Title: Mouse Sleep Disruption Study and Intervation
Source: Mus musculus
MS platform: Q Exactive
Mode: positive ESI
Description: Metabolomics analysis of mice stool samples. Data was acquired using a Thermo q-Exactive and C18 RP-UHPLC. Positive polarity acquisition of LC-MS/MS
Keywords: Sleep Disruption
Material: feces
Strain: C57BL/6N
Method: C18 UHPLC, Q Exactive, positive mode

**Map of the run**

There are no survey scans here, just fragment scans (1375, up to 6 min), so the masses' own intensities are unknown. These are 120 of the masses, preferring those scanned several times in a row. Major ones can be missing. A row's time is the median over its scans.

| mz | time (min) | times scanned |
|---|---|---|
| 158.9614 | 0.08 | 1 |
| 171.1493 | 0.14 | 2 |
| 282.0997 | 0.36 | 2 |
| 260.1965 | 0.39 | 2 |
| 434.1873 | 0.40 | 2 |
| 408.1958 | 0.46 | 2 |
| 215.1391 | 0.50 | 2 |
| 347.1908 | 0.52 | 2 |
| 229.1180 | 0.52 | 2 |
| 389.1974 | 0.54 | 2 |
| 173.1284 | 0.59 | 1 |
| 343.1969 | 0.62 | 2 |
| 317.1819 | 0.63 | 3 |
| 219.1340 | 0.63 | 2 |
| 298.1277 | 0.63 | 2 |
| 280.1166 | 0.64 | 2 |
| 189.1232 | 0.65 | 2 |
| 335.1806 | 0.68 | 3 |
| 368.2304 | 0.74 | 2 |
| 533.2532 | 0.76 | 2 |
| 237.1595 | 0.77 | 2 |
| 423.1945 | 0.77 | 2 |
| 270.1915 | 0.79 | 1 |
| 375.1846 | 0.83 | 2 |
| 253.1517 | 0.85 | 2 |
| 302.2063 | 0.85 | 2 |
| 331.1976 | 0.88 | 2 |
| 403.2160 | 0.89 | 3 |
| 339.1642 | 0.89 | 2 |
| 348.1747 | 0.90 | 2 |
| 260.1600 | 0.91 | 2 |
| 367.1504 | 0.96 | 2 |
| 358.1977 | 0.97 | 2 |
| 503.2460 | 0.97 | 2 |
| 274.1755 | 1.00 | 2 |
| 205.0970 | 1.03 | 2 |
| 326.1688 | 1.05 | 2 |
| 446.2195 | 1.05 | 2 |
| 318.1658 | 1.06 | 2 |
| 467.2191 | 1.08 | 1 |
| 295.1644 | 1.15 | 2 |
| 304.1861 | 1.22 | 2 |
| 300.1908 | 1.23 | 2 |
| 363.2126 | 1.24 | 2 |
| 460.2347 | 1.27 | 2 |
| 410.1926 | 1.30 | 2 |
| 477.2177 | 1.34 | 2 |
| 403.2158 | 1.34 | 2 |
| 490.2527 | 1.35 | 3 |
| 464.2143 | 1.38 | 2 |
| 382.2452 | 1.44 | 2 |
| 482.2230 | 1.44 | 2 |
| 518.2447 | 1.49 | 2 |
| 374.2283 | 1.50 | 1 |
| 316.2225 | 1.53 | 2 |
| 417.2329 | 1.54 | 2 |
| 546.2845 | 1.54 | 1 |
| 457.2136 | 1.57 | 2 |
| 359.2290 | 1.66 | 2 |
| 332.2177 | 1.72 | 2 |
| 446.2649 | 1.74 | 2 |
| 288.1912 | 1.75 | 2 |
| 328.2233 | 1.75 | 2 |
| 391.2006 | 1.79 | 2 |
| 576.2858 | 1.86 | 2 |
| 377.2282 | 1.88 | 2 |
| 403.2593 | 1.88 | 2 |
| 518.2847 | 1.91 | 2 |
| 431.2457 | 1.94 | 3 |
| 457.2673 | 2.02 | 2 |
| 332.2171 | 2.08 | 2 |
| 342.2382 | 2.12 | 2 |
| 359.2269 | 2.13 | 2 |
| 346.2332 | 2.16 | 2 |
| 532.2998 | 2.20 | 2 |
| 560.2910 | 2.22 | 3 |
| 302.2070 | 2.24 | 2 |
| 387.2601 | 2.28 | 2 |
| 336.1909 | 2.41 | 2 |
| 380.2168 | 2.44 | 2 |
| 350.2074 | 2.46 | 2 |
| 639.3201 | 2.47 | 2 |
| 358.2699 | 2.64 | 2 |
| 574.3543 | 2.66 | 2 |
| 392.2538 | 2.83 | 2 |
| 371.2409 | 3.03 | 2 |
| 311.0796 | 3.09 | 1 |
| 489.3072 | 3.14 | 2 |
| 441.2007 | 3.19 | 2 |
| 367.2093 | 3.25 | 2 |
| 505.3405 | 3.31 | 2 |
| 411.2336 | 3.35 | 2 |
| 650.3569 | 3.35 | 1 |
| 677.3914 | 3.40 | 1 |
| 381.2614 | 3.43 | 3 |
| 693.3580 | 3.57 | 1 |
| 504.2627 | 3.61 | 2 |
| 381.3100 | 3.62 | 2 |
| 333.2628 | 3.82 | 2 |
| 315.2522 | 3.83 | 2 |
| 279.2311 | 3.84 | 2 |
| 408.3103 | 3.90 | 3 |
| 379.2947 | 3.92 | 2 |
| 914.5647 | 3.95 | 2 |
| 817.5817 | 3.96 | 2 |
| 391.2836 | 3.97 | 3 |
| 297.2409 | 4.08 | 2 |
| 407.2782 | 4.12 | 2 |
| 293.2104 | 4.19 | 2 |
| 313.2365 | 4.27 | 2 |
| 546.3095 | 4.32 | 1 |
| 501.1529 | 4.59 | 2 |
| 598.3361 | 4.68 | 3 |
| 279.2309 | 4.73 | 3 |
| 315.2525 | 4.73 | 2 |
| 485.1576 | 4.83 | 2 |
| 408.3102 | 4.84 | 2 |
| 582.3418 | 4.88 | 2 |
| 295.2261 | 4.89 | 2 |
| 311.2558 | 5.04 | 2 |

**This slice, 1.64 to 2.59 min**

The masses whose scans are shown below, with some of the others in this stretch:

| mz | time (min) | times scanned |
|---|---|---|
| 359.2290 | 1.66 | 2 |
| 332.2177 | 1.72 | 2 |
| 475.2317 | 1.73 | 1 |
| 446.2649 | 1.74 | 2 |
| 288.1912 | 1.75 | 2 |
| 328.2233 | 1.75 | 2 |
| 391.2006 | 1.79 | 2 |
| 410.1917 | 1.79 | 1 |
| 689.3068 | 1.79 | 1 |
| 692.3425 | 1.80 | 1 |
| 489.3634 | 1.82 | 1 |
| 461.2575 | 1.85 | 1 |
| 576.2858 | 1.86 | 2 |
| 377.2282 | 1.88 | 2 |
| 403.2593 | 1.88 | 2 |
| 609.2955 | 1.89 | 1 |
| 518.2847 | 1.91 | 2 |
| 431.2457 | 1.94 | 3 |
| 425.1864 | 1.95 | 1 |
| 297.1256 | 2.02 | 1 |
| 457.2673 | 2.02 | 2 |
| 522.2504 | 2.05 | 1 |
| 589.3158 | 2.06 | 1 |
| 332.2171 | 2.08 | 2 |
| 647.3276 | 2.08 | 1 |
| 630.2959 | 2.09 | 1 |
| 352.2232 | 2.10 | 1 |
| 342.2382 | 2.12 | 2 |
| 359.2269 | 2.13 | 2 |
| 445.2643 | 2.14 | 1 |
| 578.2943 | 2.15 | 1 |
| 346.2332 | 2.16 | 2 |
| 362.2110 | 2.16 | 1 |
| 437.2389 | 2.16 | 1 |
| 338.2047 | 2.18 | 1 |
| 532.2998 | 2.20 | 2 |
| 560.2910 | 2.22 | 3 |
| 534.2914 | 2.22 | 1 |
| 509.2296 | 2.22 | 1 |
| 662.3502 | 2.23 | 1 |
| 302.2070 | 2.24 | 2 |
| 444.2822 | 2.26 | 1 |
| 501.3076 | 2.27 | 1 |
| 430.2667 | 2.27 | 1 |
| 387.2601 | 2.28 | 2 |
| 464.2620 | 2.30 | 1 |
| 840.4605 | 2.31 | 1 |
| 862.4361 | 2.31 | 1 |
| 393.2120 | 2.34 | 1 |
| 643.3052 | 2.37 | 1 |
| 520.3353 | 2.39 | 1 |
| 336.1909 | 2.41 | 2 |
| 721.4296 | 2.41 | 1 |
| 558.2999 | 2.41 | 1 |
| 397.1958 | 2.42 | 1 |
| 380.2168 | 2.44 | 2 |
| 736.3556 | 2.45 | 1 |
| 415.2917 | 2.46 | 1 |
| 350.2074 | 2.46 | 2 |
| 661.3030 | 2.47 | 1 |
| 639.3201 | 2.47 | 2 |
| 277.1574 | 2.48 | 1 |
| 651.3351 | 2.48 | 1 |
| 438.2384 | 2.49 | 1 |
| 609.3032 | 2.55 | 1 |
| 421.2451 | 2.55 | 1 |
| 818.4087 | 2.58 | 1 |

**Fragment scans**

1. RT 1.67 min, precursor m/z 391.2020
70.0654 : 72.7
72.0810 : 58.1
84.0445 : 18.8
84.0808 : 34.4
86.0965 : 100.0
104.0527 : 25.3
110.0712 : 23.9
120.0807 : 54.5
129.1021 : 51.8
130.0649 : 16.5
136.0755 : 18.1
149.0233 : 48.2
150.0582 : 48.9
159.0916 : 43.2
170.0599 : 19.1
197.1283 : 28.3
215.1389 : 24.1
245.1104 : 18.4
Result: [M+H]+ of C16H30N4O5S; a weak lead is Gln-Leu-Met, CSCCC(NC(=O)C(CC(C)C)NC(=O)C(N)CCC(N)=O)C(=O)O or something close to it. Likely class: Polypeptides.
Assigned peaks:
- m/z 70.0654 C4H8N+
- m/z 72.0810 C4H10N+
- m/z 84.0445 C4H6NO+
- m/z 84.0808 C5H10N+
- m/z 86.0965 C5H12N+
- m/z 104.0527 C4H10NS+
- m/z 110.0712 C5H8N3+
- m/z 130.0649 C9H8N+
- m/z 149.0233 C8H5O3+
- m/z 150.0582 C5H12NO2S+
- m/z 159.0916 C10H11N2+
- m/z 197.1283 C10H17N2O2+
- m/z 215.1389 C10H19N2O3+
- m/z 245.1104 C14H17N2S+
Ranked candidates for C16H30N4O5S [M+H]+:
- Gln-Leu-Met, CSCCC(NC(=O)C(CC(C)C)NC(=O)C(N)CCC(N)=O)C(=O)O (0.17)
- Gln-Ile-Met, CCC(C)C(NC(=O)C(N)CCC(N)=O)C(=O)NC(CCSC)C(=O)O (0.14)
- none of these (0.69)

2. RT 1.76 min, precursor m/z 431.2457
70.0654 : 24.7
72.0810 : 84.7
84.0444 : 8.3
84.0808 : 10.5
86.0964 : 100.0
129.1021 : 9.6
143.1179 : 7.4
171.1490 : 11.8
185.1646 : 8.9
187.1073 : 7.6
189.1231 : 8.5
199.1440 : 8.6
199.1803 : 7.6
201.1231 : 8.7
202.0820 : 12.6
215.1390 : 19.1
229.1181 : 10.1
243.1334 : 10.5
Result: Fragments with one fitting formula: 171.1490 C9H19N2O+, 143.1179 C7H15N2O+, 86.0964 C5H12N+, 84.0808 C5H10N+, 84.0444 C4H6NO+, 72.0810 C4H10N+, 70.0654 C4H8N+. Often a marker: 86.0964 (leucine or isoleucine immonium), 70.0654 (proline immonium); isomers are possible. No confident formula. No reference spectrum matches.

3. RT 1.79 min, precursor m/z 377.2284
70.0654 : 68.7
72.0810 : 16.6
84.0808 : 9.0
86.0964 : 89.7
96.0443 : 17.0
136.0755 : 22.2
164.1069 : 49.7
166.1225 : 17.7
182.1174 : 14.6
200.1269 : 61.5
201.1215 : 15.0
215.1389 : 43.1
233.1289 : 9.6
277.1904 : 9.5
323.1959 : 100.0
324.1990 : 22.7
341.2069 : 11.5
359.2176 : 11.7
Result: Likely formula C17H32N2O7 ([M+H]+, ion C17H33N2O7+).
Assigned peaks:
- m/z 70.0654 C4H8N+
- m/z 72.0810 C4H10N+
- m/z 84.0808 C5H10N+
- m/z 86.0964 C5H12N+
- m/z 96.0443 C5H6NO+
- m/z 164.1069 C10H14NO+
- m/z 166.1225 C10H16NO+
- m/z 182.1174 C10H16NO2+
- m/z 200.1269 C10H18NO3+
- m/z 215.1389 C10H19N2O3+
- m/z 277.1904 C16H25N2O2+
- m/z 323.1959 C17H27N2O4+
- m/z 341.2069 C17H29N2O5+
- m/z 359.2176 C17H31N2O6+

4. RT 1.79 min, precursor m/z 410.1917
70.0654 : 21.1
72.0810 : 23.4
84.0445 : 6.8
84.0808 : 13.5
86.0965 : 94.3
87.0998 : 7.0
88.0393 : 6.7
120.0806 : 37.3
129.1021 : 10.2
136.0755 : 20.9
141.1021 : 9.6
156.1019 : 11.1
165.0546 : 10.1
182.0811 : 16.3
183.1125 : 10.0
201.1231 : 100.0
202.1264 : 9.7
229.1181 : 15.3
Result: [M+H]+ of C19H27N3O7; a weak lead is Asp-Ile-Tyr, CCC(C)C(NC(=O)C(N)CC(=O)O)C(=O)NC(Cc1ccc(O)cc1)C(=O)O or something close to it. Likely class: Polypeptides.
Assigned peaks:
- m/z 70.0654 C4H8N+
- m/z 72.0810 C4H10N+
- m/z 84.0445 C4H6NO+
- m/z 84.0808 C5H10N+
- m/z 86.0965 C5H12N+
- m/z 88.0393 C3H6NO2+
- m/z 141.1021 C7H13N2O+
- m/z 156.1019 C8H14NO2+
- m/z 165.0546 C9H9O3+
- m/z 182.0811 C9H12NO3+
- m/z 183.1125 C9H15N2O2+
- m/z 201.1231 C9H17N2O3+
- m/z 229.1181 C10H17N2O4+
Ranked candidates for C19H27N3O7 [M+H]+:
- Asp-Ile-Tyr, CCC(C)C(NC(=O)C(N)CC(=O)O)C(=O)NC(Cc1ccc(O)cc1)C(=O)O (0.32)
- Asp-Leu-Tyr, CC(C)CC(NC(=O)C(N)CC(=O)O)C(=O)NC(Cc1ccc(O)cc1)C(=O)O (0.08)
- none of these (0.60)

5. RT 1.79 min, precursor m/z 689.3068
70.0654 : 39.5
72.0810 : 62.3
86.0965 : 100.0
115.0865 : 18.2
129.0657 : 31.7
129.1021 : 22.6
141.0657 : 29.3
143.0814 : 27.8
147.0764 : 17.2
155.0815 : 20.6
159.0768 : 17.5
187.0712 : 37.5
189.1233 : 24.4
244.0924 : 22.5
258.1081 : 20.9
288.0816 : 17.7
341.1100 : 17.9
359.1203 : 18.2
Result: Likely formula C27H44N8O13 ([M+H]+, ion C27H45N8O13+).
Assigned peaks:
- m/z 70.0654 C4H8N+
- m/z 72.0810 C4H10N+
- m/z 86.0965 C5H12N+
- m/z 115.0865 C5H11N2O+
- m/z 129.0657 C5H9N2O2+
- m/z 141.0657 C6H9N2O2+
- m/z 143.0814 C6H11N2O2+
- m/z 147.0764 C5H11N2O3+
- m/z 155.0815 C7H11N2O2+
- m/z 159.0768 C6H11N2O3+
- m/z 187.0712 C7H11N2O4+
- m/z 189.1233 C8H17N2O3+
- m/z 244.0924 C9H14N3O5+
- m/z 258.1081 C10H16N3O5+

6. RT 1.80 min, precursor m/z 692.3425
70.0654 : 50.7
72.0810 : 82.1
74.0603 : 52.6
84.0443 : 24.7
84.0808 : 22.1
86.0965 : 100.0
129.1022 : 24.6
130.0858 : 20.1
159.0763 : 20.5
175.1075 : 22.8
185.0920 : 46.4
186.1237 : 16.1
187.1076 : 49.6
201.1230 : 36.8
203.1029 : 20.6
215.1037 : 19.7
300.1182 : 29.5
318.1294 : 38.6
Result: Fragments with one fitting formula: 159.0763 C6H11N2O3+, 86.0965 C5H12N+, 84.0808 C5H10N+, 84.0443 C4H6NO+, 74.0603 C3H8NO+, 72.0810 C4H10N+, 70.0654 C4H8N+. Often a marker: 86.0965 (leucine or isoleucine immonium), 84.0808 (lysine or pipecolate immonium), 84.0443 (glutamate or glutamine fragment); isomers are possible. No confident formula. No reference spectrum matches.

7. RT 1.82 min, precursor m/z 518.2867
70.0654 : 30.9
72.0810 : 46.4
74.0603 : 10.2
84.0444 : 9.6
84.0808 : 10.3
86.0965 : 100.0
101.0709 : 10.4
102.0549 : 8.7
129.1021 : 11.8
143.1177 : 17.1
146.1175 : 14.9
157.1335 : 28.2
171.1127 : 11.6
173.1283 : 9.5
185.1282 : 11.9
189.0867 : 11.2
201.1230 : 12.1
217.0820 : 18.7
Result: Fragments with one fitting formula: 173.1283 C8H17N2O2+, 171.1127 C8H15N2O2+, 157.1335 C8H17N2O+, 146.1175 C7H16NO2+, 143.1177 C7H15N2O+, 102.0549 C4H8NO2+, 101.0709 C4H9N2O+, 86.0965 C5H12N+, 84.0808 C5H10N+, 84.0444 C4H6NO+, 74.0603 C3H8NO+, 72.0810 C4H10N+, 70.0654 C4H8N+. Often a marker: 86.0965 (leucine or isoleucine immonium), 70.0654 (proline immonium); isomers are possible. No confident formula. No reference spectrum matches.

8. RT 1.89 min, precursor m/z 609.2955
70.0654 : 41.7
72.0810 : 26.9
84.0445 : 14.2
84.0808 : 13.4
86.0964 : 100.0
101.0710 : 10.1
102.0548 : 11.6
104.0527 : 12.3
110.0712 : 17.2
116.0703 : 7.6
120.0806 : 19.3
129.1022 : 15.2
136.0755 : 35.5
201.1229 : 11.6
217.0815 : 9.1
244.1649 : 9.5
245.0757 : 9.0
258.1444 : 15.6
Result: Fragments with one fitting formula: 116.0703 C5H10NO2+, 110.0712 C5H8N3+, 102.0548 C4H8NO2+, 101.0710 C4H9N2O+, 86.0964 C5H12N+, 84.0808 C5H10N+, 84.0445 C4H6NO+, 72.0810 C4H10N+, 70.0654 C4H8N+. Often a marker: 110.0712 (histidine immonium), 86.0964 (leucine or isoleucine immonium), 70.0654 (proline immonium); isomers are possible. No confident formula. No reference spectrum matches.

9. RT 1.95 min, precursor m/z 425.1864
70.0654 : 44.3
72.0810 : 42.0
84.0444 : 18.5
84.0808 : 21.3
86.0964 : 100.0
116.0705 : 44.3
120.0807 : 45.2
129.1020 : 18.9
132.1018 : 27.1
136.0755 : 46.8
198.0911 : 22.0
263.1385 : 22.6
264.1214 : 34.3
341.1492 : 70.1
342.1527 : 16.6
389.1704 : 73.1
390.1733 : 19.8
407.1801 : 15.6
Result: Fragments with one fitting formula: 132.1018 C6H14NO2+, 116.0705 C5H10NO2+, 86.0964 C5H12N+, 84.0808 C5H10N+, 84.0444 C4H6NO+, 72.0810 C4H10N+, 70.0654 C4H8N+. Often a marker: 86.0964 (leucine or isoleucine immonium), 84.0808 (lysine or pipecolate immonium), 84.0444 (glutamate or glutamine fragment); isomers are possible. No confident formula. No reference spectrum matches.

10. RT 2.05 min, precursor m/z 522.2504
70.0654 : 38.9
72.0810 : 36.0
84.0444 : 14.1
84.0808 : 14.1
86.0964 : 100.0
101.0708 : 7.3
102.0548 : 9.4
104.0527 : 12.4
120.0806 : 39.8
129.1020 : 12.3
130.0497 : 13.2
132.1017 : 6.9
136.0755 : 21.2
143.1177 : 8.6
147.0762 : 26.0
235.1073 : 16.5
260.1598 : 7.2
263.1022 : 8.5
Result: Fragments with one fitting formula: 147.0762 C5H11N2O3+, 143.1177 C7H15N2O+, 132.1017 C6H14NO2+, 130.0497 C5H8NO3+, 102.0548 C4H8NO2+, 101.0708 C4H9N2O+, 86.0964 C5H12N+, 84.0808 C5H10N+, 84.0444 C4H6NO+, 72.0810 C4H10N+, 70.0654 C4H8N+. Often a marker: 86.0964 (leucine or isoleucine immonium), 70.0654 (proline immonium); isomers are possible. No confident formula. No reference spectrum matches.

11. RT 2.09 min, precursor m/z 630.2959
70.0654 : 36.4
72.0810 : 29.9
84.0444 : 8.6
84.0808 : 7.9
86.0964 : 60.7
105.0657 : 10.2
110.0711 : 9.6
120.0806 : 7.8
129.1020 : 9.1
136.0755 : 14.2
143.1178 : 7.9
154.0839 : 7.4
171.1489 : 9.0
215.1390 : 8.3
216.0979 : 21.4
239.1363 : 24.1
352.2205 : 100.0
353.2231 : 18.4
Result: The ion is C26H48NO16+. This scan alone may not settle the call.

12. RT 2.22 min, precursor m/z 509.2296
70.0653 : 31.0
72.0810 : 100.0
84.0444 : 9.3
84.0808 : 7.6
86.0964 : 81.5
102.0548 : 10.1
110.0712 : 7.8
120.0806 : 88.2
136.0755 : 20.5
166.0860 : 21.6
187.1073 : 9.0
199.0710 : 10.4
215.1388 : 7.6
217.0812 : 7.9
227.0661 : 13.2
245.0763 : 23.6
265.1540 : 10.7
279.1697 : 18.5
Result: Fragments with one fitting formula: 110.0712 C5H8N3+, 102.0548 C4H8NO2+, 86.0964 C5H12N+, 84.0808 C5H10N+, 84.0444 C4H6NO+, 72.0810 C4H10N+, 70.0653 C4H8N+. Often a marker: 86.0964 (leucine or isoleucine immonium), 70.0653 (proline immonium); isomers are possible. No confident formula. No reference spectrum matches.

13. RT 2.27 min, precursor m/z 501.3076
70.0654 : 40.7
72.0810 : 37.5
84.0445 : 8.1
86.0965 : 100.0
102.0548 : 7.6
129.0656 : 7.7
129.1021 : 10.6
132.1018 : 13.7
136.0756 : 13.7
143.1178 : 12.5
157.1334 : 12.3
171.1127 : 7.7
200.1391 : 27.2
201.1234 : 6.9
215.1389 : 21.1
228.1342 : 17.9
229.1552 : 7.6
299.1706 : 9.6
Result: Fragments with one fitting formula: 171.1127 C8H15N2O2+, 157.1334 C8H17N2O+, 143.1178 C7H15N2O+, 132.1018 C6H14NO2+, 129.0656 C5H9N2O2+, 102.0548 C4H8NO2+, 86.0965 C5H12N+, 84.0445 C4H6NO+, 72.0810 C4H10N+, 70.0654 C4H8N+. Often a marker: 86.0965 (leucine or isoleucine immonium), 70.0654 (proline immonium); isomers are possible. No confident formula. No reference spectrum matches.

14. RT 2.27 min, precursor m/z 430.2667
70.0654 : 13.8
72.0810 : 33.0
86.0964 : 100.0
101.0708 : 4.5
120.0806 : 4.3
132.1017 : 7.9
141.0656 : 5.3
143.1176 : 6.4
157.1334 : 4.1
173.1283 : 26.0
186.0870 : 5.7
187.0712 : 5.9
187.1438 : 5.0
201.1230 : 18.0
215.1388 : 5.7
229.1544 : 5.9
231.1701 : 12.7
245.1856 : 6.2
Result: Likely formula C19H35N5O6 ([M+H]+, ion C19H36N5O6+).
Assigned peaks:
- m/z 70.0654 C4H8N+
- m/z 72.0810 C4H10N+
- m/z 86.0964 C5H12N+
- m/z 101.0708 C4H9N2O+
- m/z 132.1017 C6H14NO2+
- m/z 141.0656 C6H9N2O2+
- m/z 143.1176 C7H15N2O+
- m/z 157.1334 C8H17N2O+
- m/z 173.1283 C8H17N2O2+
- m/z 186.0870 C7H12N3O3+
- m/z 187.0712 C7H11N2O4+
- m/z 187.1438 C9H19N2O2+
- m/z 201.1230 C9H17N2O3+
- m/z 215.1388 C10H19N2O3+
- m/z 229.1544 C11H21N2O3+
- m/z 231.1701 C11H23N2O3+
- m/z 245.1856 C12H25N2O3+

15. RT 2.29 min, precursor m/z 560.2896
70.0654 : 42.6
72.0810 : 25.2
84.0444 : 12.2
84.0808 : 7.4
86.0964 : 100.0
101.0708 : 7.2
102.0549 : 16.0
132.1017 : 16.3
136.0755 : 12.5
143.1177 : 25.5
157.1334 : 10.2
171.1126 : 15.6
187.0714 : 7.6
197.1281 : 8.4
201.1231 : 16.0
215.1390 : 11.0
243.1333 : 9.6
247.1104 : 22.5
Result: Fragments with one fitting formula: 171.1126 C8H15N2O2+, 157.1334 C8H17N2O+, 143.1177 C7H15N2O+, 132.1017 C6H14NO2+, 102.0549 C4H8NO2+, 101.0708 C4H9N2O+, 86.0964 C5H12N+, 84.0808 C5H10N+, 84.0444 C4H6NO+, 72.0810 C4H10N+, 70.0654 C4H8N+. Often a marker: 86.0964 (leucine or isoleucine immonium), 70.0654 (proline immonium); isomers are possible. No confident formula. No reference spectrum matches.

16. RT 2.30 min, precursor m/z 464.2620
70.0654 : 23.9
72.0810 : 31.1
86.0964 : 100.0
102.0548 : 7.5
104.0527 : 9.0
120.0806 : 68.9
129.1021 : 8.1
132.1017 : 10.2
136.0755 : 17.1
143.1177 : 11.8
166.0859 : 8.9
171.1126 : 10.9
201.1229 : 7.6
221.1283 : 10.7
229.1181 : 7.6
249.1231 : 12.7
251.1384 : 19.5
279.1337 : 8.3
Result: Fragments with one fitting formula: 171.1126 C8H15N2O2+, 143.1177 C7H15N2O+, 132.1017 C6H14NO2+, 102.0548 C4H8NO2+, 86.0964 C5H12N+, 72.0810 C4H10N+, 70.0654 C4H8N+. Often a marker: 86.0964 (leucine or isoleucine immonium), 70.0654 (proline immonium); isomers are possible. No confident formula. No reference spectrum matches.

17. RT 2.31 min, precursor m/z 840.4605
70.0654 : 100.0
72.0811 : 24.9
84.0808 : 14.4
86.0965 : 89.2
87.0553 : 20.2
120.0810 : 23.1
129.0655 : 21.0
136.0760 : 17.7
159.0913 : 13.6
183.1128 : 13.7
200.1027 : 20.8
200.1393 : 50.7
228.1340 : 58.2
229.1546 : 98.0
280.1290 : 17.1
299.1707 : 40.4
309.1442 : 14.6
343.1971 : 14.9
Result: Fragments with one fitting formula: 159.0913 C10H11N2+, 129.0655 C5H9N2O2+, 87.0553 C3H7N2O+, 86.0965 C5H12N+, 84.0808 C5H10N+, 72.0811 C4H10N+, 70.0654 C4H8N+. Often a marker: 70.0654 (proline immonium); isomers are possible. No confident formula. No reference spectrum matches.

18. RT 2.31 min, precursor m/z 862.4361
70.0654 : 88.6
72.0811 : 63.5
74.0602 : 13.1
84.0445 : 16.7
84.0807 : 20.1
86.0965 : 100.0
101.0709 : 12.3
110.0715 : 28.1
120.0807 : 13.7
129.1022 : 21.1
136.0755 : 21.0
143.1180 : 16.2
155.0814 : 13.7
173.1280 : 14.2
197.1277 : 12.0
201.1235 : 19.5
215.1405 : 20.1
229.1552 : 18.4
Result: Fragments with one fitting formula: 155.0814 C7H11N2O2+, 143.1180 C7H15N2O+, 101.0709 C4H9N2O+, 86.0965 C5H12N+, 84.0807 C5H10N+, 84.0445 C4H6NO+, 74.0602 C3H8NO+, 72.0811 C4H10N+, 70.0654 C4H8N+. Often a marker: 86.0965 (leucine or isoleucine immonium), 84.0807 (lysine or pipecolate immonium), 84.0445 (glutamate or glutamine fragment); isomers are possible. No confident formula. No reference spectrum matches.

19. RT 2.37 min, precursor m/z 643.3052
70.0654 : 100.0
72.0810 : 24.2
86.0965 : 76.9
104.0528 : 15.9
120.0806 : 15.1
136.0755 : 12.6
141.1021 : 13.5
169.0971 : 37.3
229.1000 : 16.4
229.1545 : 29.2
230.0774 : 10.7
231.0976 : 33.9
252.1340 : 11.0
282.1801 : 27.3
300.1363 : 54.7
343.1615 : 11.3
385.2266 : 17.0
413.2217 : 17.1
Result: Fragments with one fitting formula: 169.0971 C8H13N2O2+, 141.1021 C7H13N2O+, 86.0965 C5H12N+, 72.0810 C4H10N+, 70.0654 C4H8N+. Often a marker: 86.0965 (leucine or isoleucine immonium), 70.0654 (proline immonium); isomers are possible. No confident formula. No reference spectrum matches.

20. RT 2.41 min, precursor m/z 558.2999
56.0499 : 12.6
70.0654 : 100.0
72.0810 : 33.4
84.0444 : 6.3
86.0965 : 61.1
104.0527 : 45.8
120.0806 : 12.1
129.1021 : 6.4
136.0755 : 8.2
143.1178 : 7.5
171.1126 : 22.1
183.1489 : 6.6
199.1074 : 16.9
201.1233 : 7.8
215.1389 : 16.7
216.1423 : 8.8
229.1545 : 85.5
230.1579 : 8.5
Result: Fragments with one fitting formula: 143.1178 C7H15N2O+, 86.0965 C5H12N+, 84.0444 C4H6NO+, 72.0810 C4H10N+, 70.0654 C4H8N+, 56.0499 C3H6N+. Often a marker: 86.0965 (leucine or isoleucine immonium), 70.0654 (proline immonium); isomers are possible. No confident formula. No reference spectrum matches.

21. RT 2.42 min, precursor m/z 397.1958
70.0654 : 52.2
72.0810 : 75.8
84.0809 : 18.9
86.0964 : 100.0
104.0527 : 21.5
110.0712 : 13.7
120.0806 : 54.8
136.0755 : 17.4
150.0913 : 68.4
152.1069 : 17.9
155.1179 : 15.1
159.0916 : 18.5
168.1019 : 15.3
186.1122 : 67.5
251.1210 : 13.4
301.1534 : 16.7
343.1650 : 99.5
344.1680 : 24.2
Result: Likely formula C19H28N2O7 ([M+H]+, ion C19H29N2O7+).
Assigned peaks:
- m/z 70.0654 C4H8N+
- m/z 72.0810 C4H10N+
- m/z 84.0809 C5H10N+
- m/z 86.0964 C5H12N+
- m/z 150.0913 C9H12NO+
- m/z 152.1069 C9H14NO+
- m/z 155.1179 C8H15N2O+
- m/z 159.0916 C10H11N2+
- m/z 168.1019 C9H14NO2+
- m/z 186.1122 C9H16NO3+
- m/z 301.1534 C17H21N2O3+
- m/z 343.1650 C19H23N2O4+

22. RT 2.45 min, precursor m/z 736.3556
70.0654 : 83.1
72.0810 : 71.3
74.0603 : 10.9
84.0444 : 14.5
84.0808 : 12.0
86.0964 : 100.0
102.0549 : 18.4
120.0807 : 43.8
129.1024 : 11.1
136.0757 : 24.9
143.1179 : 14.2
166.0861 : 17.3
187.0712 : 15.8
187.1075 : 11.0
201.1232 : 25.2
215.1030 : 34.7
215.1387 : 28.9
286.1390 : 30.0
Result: Fragments with one fitting formula: 143.1179 C7H15N2O+, 102.0549 C4H8NO2+, 86.0964 C5H12N+, 84.0808 C5H10N+, 84.0444 C4H6NO+, 74.0603 C3H8NO+, 72.0810 C4H10N+, 70.0654 C4H8N+. Often a marker: 86.0964 (leucine or isoleucine immonium), 70.0654 (proline immonium); isomers are possible. No confident formula. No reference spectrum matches.

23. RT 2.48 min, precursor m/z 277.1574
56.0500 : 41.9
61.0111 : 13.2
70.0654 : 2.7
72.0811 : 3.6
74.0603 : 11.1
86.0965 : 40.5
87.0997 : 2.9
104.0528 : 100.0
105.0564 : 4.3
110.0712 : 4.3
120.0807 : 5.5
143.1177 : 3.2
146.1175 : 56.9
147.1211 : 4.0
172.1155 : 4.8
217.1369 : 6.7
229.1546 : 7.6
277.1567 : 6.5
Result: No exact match. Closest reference: Met-Leu, CSCCC(N)C(=O)NC(CC(C)C)C(=O)O ([M+H]+ 263.1424), shifted by +14.0157 (+CH2). So [M+H]+ of C12H24N2O3S. Probably one more CH2 (methylated form or homolog); the site is not known. The formula is firmer than the structure.
Assigned peaks:
- m/z 56.0500 C3H6N+
- m/z 61.0111 C2H5S+
- m/z 70.0654 C4H8N+
- m/z 74.0603 C3H8NO+
- m/z 86.0965 C5H12N+
- m/z 104.0528 C4H10NS+
- m/z 146.1175 C7H16NO2+
- m/z 172.1155 C9H18NS+
- m/z 217.1369 C10H21N2OS+
- m/z 229.1546 C11H21N2O3+
- m/z 277.1567 C12H25N2O3S+ (precursor)

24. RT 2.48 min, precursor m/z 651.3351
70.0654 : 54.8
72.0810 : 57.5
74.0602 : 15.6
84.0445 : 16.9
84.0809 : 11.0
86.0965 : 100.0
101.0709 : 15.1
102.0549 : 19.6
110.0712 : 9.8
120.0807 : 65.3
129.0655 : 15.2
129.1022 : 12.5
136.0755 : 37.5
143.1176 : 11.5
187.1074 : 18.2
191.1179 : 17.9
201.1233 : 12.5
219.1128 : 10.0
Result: Fragments with one fitting formula: 129.0655 C5H9N2O2+, 110.0712 C5H8N3+, 102.0549 C4H8NO2+, 101.0709 C4H9N2O+, 86.0965 C5H12N+, 84.0809 C5H10N+, 84.0445 C4H6NO+, 74.0602 C3H8NO+, 72.0810 C4H10N+, 70.0654 C4H8N+. Often a marker: 86.0965 (leucine or isoleucine immonium), 84.0445 (glutamate or glutamine fragment), 70.0654 (proline immonium); isomers are possible. No confident formula. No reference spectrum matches.

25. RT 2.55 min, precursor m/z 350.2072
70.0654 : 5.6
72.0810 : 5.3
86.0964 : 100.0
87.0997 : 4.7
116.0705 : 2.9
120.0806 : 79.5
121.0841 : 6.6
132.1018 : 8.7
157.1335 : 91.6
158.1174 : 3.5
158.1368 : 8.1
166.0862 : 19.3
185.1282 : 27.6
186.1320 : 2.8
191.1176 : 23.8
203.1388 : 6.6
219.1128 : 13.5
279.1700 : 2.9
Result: Likely formula C18H27N3O4 ([M+H]+, ion C18H28N3O4+). Likely class: Polypeptides.
Assigned peaks:
- m/z 70.0654 C4H8N+
- m/z 72.0810 C4H10N+
- m/z 86.0964 C5H12N+
- m/z 132.1018 C6H14NO2+
- m/z 157.1335 C8H17N2O+
- m/z 166.0862 C9H12NO2+
- m/z 185.1282 C9H17N2O2+
- m/z 191.1176 C11H15N2O+
- m/z 203.1388 C9H19N2O3+
- m/z 219.1128 C12H15N2O2+
Ranked candidates for C18H27N3O4 [M+H]+:
- Ala-Ile-Phe, CCC(C)C(NC(=O)C(C)N)C(=O)NC(Cc1ccccc1)C(=O)O (0.08)
- Leu-Ala-Phe, CC(C)CC(N)C(=O)NC(C)C(=O)NC(Cc1ccccc1)C(=O)O (0.05)
- none of these (0.87)

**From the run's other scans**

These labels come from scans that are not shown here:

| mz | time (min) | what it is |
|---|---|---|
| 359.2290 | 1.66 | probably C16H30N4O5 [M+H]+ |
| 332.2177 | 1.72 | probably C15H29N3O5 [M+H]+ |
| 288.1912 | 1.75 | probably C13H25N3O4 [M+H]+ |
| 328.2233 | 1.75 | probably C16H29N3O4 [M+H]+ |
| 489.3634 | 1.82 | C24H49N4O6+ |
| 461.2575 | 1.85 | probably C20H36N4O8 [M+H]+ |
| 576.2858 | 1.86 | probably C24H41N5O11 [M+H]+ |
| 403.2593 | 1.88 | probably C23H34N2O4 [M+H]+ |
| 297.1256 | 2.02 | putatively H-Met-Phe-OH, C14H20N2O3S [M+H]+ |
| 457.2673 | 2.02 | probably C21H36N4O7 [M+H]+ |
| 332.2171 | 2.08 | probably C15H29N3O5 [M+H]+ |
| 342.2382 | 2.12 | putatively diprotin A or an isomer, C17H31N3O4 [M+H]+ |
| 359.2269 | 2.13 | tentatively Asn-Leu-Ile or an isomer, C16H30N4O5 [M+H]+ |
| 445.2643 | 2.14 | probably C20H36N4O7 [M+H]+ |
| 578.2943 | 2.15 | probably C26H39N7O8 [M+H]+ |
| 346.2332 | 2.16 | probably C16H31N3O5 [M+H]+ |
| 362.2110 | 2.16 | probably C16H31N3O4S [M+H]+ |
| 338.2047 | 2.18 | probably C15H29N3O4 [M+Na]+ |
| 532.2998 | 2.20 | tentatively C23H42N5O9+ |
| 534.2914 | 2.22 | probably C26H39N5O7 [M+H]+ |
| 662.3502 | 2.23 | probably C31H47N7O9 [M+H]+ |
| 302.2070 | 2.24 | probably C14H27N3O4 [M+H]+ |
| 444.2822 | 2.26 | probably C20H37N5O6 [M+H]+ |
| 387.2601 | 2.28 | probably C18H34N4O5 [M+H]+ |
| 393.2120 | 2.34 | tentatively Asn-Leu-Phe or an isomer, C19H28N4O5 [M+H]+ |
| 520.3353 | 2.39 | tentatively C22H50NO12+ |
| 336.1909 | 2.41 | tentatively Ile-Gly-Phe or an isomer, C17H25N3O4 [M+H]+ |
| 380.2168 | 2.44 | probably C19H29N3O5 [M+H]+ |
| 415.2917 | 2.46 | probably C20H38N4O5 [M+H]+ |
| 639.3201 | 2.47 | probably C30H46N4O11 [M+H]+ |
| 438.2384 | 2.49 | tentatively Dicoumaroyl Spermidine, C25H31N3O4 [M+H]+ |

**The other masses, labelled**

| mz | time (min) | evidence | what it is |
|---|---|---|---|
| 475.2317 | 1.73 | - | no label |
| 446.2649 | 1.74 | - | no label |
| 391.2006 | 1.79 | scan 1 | tentatively Gln-Leu-Met or an isomer, C16H30N4O5S [M+H]+ |
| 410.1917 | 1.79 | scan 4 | tentatively Asp-Ile-Tyr or an isomer, C19H27N3O7 [M+H]+ |
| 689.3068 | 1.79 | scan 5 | probably C27H44N8O13 [M+H]+ |
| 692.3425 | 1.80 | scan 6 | no label |
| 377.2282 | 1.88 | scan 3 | probably C17H32N2O7 [M+H]+ |
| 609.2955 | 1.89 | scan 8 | no label |
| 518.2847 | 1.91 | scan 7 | no label |
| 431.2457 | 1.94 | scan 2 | no label |
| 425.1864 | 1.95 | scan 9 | no label |
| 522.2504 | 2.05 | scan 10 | no label |
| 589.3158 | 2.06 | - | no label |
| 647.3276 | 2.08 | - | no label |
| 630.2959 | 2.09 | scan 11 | probably C26H48NO16+ |
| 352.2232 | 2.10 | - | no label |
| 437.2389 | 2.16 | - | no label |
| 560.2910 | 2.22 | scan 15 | no label |
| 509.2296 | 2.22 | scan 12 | no label |
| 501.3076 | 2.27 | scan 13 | no label |
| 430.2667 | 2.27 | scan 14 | probably C19H35N5O6 [M+H]+ |
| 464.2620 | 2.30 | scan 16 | no label |
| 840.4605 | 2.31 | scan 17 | no label |
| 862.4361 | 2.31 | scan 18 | no label |
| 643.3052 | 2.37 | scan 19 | no label |
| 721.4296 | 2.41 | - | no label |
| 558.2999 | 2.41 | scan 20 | no label |
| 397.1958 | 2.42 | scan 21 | probably C19H28N2O7 [M+H]+ |
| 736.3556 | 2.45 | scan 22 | no label |
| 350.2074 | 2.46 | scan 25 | probably C18H27N3O4 [M+H]+ |
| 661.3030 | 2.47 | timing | probably [M+Na]+ of the molecule that gives 639.3201 (C30H46N4O11) |
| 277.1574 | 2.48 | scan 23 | probably C12H24N2O3S [M+H]+ |
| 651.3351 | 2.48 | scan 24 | no label |
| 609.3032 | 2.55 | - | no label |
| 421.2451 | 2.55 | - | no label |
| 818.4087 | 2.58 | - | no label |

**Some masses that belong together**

- At 2.47 min, 2 masses probably come from one molecule, C30H46N4O11: 639.3201 [M+H]+ and 661.3030 [M+Na]+.